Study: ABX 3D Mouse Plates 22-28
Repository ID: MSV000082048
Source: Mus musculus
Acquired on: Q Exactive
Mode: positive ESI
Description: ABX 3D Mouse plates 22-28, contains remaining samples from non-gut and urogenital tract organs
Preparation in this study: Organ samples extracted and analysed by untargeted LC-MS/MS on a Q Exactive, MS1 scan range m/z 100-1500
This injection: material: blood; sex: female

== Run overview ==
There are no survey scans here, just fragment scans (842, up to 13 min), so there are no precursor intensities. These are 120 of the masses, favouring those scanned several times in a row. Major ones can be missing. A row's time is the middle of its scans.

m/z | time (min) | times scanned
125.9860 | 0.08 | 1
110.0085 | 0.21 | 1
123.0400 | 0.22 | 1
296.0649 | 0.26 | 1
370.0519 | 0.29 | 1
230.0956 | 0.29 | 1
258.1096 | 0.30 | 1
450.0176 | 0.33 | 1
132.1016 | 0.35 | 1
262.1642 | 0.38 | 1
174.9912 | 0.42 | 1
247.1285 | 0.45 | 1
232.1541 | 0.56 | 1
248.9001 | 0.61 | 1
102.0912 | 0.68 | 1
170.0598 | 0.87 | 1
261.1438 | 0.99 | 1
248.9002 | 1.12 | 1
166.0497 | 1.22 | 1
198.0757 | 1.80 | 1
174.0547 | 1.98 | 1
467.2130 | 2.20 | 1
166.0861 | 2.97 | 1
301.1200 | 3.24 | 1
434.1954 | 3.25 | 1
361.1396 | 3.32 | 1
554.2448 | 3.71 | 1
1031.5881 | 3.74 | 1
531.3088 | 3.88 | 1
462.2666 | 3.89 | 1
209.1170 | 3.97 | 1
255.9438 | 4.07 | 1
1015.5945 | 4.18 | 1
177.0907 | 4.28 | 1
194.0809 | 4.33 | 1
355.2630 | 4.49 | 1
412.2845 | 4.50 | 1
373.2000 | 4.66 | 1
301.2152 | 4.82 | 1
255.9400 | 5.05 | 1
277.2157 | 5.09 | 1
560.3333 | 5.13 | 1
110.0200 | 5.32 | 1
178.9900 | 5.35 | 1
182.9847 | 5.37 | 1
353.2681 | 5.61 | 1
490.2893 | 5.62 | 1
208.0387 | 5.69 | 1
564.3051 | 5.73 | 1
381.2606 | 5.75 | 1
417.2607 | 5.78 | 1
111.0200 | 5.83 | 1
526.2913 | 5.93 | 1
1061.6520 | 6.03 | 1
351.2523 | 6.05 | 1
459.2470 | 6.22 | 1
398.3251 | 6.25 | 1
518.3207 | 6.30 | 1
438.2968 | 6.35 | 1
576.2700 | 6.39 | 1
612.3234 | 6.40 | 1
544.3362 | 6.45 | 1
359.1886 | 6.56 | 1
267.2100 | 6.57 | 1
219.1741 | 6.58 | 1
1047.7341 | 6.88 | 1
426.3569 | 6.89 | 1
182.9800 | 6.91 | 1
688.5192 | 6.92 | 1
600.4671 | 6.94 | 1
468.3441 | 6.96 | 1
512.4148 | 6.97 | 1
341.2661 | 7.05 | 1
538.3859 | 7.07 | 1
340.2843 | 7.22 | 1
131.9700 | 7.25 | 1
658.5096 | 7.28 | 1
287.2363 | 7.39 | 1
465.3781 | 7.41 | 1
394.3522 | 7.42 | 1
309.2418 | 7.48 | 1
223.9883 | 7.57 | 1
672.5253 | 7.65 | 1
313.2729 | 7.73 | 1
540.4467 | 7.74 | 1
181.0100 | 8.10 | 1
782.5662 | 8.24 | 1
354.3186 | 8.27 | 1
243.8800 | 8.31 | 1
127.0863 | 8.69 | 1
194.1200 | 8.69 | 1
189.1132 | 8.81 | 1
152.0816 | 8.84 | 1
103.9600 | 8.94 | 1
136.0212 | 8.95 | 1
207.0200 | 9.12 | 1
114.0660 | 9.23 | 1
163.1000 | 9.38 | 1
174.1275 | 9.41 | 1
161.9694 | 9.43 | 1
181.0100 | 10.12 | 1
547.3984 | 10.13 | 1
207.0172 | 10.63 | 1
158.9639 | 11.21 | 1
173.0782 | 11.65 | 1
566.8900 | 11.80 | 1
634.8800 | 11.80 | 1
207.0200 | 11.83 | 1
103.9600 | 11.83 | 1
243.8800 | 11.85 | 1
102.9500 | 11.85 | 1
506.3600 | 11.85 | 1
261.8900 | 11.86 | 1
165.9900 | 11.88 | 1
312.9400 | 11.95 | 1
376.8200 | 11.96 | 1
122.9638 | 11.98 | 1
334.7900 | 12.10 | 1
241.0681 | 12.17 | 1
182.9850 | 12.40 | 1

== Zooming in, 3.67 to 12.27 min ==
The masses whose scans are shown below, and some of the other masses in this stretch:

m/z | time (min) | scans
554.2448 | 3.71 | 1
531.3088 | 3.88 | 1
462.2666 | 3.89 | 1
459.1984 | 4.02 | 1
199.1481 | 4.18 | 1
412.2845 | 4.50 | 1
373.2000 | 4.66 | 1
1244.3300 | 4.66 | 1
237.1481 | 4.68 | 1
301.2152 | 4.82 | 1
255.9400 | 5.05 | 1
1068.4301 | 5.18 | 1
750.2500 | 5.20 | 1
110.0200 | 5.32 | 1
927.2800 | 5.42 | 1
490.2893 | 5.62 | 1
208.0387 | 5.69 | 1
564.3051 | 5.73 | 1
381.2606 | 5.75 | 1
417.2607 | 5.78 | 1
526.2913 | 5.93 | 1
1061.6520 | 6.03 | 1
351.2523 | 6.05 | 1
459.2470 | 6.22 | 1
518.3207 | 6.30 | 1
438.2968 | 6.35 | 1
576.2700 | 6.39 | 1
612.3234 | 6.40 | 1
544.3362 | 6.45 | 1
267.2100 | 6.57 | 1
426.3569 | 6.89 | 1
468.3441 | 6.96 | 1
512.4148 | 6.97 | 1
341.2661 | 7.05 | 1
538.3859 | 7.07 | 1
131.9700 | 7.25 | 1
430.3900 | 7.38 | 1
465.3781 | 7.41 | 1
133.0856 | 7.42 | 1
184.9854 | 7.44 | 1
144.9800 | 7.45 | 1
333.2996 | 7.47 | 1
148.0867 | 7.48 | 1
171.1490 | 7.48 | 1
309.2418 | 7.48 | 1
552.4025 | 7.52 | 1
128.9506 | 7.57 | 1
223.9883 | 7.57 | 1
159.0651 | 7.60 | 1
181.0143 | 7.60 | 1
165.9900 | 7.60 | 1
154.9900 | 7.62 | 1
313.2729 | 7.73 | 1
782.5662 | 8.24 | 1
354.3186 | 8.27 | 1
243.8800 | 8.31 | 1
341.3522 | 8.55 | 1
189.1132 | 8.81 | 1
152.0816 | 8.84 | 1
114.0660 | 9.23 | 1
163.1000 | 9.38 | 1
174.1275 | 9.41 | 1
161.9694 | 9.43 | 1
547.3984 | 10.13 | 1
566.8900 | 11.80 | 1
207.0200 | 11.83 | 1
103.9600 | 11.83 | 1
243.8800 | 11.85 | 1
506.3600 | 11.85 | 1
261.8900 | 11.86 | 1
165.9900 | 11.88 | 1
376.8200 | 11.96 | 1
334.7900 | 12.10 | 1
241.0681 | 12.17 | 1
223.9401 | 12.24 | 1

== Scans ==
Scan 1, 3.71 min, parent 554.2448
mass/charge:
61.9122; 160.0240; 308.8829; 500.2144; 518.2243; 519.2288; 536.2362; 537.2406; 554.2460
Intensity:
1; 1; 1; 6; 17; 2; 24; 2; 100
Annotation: Neutral losses: 2 H2O to 518.2243, 3 H2O to 500.2144.

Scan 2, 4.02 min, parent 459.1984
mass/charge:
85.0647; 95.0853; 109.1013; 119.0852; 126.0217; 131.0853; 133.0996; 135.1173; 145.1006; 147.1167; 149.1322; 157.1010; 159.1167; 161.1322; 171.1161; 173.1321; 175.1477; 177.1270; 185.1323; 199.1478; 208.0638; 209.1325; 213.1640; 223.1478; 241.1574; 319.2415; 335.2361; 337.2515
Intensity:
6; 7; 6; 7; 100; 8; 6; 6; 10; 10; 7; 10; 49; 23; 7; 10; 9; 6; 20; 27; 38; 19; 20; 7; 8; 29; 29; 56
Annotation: Low-mass fragments fit 173.1321 C13H17+, 161.1322 C12H17+, 159.1167 C12H15+, 157.1010 C12H13+, 147.1167 C11H15+.

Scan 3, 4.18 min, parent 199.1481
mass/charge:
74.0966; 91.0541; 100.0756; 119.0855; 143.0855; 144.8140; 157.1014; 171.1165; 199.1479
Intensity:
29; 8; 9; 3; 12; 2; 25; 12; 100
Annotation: Ion formula C15H19+; adduct and structure open. Estimated probability 1.00.

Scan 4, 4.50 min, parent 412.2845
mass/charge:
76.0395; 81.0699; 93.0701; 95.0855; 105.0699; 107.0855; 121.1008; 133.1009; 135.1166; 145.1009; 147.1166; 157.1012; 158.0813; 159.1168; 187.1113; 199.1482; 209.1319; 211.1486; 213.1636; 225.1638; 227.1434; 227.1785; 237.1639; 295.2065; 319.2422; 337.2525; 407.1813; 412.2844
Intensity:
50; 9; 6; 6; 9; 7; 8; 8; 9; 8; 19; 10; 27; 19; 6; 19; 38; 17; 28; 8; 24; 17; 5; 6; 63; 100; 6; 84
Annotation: Ion C26H38NO3+, likely [M+H-2H2O]+ of C26H41NO5; structure open. Estimated probability 0.88. Class: Steroids and steroid derivatives.

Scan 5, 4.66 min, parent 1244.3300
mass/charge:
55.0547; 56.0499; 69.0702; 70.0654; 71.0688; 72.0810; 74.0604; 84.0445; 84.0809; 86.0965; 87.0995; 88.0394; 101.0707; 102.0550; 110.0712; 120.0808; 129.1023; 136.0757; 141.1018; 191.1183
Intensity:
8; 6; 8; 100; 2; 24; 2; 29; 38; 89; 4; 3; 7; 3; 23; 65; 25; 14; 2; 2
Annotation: Low-mass fragments fit 120.0808 C8H10N+, 86.0965 C5H12N+, 84.0809 C5H10N+, 84.0445 C4H6NO+, 70.0654 C4H8N+.

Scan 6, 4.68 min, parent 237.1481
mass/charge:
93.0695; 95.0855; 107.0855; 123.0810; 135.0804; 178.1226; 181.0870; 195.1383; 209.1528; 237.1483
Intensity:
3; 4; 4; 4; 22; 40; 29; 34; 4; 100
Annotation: Ion formula C14H21O3+; adduct and structure open. A better scan would help confirm this.

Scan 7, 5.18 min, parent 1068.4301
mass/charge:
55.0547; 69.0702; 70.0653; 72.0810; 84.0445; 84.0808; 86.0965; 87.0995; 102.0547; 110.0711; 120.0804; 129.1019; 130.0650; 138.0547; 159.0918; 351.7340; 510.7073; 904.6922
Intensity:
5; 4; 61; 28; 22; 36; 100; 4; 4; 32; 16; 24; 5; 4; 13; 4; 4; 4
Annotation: Low-mass fragments fit 110.0711 C5H8N3+, 86.0965 C5H12N+, 84.0808 C5H10N+, 72.0810 C4H10N+, 70.0653 C4H8N+.

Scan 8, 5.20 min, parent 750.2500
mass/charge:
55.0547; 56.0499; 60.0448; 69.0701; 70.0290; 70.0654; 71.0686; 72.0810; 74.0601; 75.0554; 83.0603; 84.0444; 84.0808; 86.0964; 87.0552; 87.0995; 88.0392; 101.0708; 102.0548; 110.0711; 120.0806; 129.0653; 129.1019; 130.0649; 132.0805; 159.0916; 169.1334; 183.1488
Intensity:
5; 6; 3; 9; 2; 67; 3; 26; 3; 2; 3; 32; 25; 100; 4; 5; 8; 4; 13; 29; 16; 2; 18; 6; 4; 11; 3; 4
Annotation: Low-mass fragments fit 110.0711 C5H8N3+, 86.0964 C5H12N+, 84.0444 C4H6NO+, 72.0810 C4H10N+, 70.0654 C4H8N+.

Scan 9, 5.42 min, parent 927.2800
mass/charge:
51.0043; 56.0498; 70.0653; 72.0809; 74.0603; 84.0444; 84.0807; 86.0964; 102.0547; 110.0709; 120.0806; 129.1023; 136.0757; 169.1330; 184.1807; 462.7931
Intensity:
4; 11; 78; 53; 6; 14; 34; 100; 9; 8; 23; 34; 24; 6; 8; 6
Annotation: Low-mass fragments fit 129.1023 C6H13N2O+, 86.0964 C5H12N+, 84.0807 C5H10N+, 72.0809 C4H10N+, 70.0653 C4H8N+.

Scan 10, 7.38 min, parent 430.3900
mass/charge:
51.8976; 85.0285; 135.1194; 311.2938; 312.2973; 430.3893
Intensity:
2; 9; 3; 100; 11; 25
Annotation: Best ion formula, uncertain: C25H52NO4+. Estimated probability 0.87.
Chance of each structure for C25H52NO4 [M]+:
bis(2-hydroxyethyl)-methyl-(2-octadecanoyloxyethyl)azanium, CCCCCCCCCCCCCCCCCC(=O)OCC[N+](C)(CCO)CCO, p=45%
other, p=55%

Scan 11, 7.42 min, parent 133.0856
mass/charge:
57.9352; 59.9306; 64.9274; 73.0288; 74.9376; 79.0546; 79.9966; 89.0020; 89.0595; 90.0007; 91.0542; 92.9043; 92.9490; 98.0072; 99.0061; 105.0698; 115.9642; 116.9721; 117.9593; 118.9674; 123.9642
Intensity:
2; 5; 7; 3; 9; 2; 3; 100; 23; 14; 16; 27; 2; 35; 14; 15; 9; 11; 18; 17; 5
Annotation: Best ion formula, uncertain: C6H13O3+. May be an in-source fragment. Some main peaks are unassigned, so the spectrum may be mixed.

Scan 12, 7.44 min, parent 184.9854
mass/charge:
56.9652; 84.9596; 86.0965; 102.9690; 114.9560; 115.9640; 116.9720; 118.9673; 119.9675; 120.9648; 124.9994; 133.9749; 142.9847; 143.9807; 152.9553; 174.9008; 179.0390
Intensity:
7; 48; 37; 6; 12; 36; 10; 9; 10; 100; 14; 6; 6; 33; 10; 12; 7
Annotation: Reads as inorganic or metal-containing ion. Estimated probability 0.80.

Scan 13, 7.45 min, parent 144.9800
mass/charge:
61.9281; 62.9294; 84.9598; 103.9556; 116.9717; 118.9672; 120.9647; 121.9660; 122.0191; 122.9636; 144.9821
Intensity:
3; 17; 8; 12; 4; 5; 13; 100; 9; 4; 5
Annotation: Reads as inorganic or metal-containing ion. Estimated probability 0.80.

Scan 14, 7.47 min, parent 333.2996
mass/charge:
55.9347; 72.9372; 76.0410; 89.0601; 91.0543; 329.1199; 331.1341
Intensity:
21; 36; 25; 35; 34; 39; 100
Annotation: Best ion formula, uncertain: C19H41O4+.

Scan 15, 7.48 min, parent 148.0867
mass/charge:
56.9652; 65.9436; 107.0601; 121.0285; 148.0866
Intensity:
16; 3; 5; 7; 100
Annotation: Ion formula C8H10N3+; adduct and structure open. A better scan would help confirm this.

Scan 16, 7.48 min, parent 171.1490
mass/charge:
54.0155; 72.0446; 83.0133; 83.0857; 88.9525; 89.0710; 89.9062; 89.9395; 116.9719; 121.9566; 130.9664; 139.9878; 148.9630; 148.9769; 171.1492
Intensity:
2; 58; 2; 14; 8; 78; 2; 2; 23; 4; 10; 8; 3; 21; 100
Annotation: Tentatively 3-Cyclohexyl-1,1-dimethylurea, CN(C)C(=O)NC1CCCCC1 (C9H18N2O, [M+H]+). Estimated probability 0.57.
Chance of each structure for C9H18N2O [M+H]+:
3-Cyclohexyl-1,1-dimethylurea, CN(C)C(=O)NC1CCCCC1, p=57%
other, p=43%

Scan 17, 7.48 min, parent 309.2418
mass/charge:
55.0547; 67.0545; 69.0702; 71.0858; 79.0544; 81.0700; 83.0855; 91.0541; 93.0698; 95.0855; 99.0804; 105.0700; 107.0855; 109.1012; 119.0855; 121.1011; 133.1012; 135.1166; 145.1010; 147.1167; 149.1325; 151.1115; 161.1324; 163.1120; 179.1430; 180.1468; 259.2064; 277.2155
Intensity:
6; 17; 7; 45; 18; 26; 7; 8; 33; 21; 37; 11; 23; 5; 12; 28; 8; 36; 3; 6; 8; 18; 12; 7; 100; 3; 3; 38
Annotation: A weak lead: FA 18:3;O methyl ester, C19H32O3, [M+H]+. Estimated probability 0.65.

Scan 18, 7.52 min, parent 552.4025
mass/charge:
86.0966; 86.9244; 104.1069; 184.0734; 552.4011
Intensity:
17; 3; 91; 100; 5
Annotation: Ion C28H59NO7P+, likely [M+H]+ of C28H58NO7P; structure open. Estimated probability 0.98.

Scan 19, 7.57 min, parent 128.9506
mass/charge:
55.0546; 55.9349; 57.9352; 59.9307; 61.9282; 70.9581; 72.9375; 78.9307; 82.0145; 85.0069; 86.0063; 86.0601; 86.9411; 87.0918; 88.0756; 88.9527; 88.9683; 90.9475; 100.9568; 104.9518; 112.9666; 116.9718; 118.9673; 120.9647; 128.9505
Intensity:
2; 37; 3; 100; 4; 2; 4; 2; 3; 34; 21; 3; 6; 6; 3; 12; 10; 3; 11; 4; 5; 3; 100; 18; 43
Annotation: Reads as inorganic or metal-containing ion. Estimated probability 0.80.

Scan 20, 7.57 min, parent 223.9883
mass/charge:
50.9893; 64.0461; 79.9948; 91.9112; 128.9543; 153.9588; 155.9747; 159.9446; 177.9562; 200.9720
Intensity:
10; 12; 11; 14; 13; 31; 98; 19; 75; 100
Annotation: Reads as inorganic or metal-containing ion. Estimated probability 0.80.

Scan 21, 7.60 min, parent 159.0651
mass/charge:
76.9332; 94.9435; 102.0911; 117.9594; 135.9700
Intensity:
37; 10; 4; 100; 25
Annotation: Reads as inorganic or metal-containing ion. Estimated probability 0.80.

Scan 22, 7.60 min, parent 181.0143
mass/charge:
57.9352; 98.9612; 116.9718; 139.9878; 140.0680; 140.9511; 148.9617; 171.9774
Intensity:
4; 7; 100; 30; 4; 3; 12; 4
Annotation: Reads as inorganic or metal-containing ion. Estimated probability 0.80.

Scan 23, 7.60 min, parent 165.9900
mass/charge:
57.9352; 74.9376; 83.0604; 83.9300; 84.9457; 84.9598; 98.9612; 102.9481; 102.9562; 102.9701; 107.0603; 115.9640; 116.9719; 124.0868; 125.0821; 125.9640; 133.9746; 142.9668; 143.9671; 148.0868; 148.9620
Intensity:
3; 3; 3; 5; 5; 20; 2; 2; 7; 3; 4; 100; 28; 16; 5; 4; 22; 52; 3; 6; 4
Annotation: Reads as inorganic or metal-containing ion. Estimated probability 0.80.

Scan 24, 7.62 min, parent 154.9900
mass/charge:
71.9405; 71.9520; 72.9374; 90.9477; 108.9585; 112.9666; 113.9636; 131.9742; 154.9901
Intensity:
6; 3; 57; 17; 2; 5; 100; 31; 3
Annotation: Reads as inorganic or metal-containing ion. Estimated probability 0.80.

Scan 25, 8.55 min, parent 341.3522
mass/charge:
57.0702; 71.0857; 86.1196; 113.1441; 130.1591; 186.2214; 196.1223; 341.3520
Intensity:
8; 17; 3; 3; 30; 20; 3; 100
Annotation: Fragments: 186.2214 C12H28N+, 130.1591 C8H20N+. [M+H]+ of C21H44N2O; a weak lead is 1-dodecyl-3-octylurea, CCCCCCCCCCCCNC(=O)NCCCCCCCC or something close to it. Estimated probability 0.54.

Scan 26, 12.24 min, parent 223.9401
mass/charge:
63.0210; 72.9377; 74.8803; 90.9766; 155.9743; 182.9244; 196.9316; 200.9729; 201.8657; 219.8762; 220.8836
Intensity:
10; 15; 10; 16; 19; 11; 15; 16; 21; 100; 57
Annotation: Reads as inorganic or metal-containing ion. Estimated probability 0.65.

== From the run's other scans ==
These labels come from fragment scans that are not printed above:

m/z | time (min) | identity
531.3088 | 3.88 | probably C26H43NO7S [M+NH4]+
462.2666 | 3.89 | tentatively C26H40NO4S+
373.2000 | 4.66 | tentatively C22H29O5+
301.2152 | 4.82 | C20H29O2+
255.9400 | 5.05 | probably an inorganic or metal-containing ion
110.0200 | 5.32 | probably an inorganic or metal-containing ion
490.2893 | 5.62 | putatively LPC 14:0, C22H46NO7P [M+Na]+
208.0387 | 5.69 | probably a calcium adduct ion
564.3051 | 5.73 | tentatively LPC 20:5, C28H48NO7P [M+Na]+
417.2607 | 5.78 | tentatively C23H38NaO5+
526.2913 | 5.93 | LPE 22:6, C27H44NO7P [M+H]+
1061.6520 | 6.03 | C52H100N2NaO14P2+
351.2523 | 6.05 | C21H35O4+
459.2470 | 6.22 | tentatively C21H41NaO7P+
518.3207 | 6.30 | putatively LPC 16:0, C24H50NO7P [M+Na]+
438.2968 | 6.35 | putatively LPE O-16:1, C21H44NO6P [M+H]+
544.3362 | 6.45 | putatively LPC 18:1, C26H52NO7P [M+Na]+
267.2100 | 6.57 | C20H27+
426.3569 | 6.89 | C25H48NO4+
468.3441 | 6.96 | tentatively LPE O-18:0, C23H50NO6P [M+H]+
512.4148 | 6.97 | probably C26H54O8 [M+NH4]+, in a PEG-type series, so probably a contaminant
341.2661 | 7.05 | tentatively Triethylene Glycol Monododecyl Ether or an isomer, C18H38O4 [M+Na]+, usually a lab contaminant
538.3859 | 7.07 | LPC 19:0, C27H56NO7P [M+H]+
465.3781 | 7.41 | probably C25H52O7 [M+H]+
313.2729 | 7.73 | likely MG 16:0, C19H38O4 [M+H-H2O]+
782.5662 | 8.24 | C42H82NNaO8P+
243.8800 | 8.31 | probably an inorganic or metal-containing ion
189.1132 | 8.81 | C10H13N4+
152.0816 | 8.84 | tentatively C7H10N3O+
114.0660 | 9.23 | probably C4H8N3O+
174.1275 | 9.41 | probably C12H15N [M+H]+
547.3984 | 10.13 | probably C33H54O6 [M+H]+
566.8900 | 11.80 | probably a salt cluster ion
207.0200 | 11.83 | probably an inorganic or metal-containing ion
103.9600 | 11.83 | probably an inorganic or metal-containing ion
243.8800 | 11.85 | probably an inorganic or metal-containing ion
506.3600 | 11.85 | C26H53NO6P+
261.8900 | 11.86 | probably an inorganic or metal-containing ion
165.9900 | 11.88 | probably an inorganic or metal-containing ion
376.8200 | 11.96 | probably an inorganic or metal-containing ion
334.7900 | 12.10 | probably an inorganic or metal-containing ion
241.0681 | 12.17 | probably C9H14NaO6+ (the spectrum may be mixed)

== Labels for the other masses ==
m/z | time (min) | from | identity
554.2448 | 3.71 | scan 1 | unassigned
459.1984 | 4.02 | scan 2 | unassigned
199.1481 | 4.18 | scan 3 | C15H19+
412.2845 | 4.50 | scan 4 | probably C26H41NO5 [M+H-2H2O]+
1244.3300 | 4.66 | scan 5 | unassigned
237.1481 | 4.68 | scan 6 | probably C14H21O3+
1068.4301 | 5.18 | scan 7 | unassigned
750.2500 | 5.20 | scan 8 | unassigned
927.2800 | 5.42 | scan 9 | unassigned
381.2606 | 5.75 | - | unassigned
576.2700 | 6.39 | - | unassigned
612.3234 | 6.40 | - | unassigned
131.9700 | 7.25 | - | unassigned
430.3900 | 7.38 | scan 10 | tentatively C25H52NO4+
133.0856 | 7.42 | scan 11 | tentatively C6H13O3+ (the spectrum may be mixed)
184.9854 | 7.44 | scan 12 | probably an inorganic or metal-containing ion
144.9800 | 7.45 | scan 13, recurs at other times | probably an inorganic or metal-containing ion (perhaps background, or a peak's tail)
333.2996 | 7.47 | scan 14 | tentatively C19H41O4+
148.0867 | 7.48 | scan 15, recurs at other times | probably C8H10N3+ (perhaps background, or a peak's tail)
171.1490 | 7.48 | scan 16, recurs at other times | tentatively 3-Cyclohexyl-1,1-dimethylurea, C9H18N2O [M+H]+ (perhaps background, or a peak's tail)
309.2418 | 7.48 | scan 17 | tentatively FA 18:3;O methyl ester, C19H32O3 [M+H]+
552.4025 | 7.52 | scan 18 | probably C28H58NO7P [M+H]+
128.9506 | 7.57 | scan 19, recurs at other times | probably an inorganic or metal-containing ion (perhaps background, or a peak's tail)
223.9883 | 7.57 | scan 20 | probably an inorganic or metal-containing ion
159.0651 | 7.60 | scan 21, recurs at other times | probably an inorganic or metal-containing ion (perhaps background, or a peak's tail)
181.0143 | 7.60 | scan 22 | probably an inorganic or metal-containing ion
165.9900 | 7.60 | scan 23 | probably an inorganic or metal-containing ion
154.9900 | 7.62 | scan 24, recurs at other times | probably an inorganic or metal-containing ion (perhaps background, or a peak's tail)
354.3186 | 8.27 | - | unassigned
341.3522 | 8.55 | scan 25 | tentatively 1-dodecyl-3-octylurea or an isomer, C21H44N2O [M+H]+, usually a lab contaminant
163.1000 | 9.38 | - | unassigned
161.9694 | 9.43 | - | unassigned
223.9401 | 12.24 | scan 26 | probably an inorganic or metal-containing ion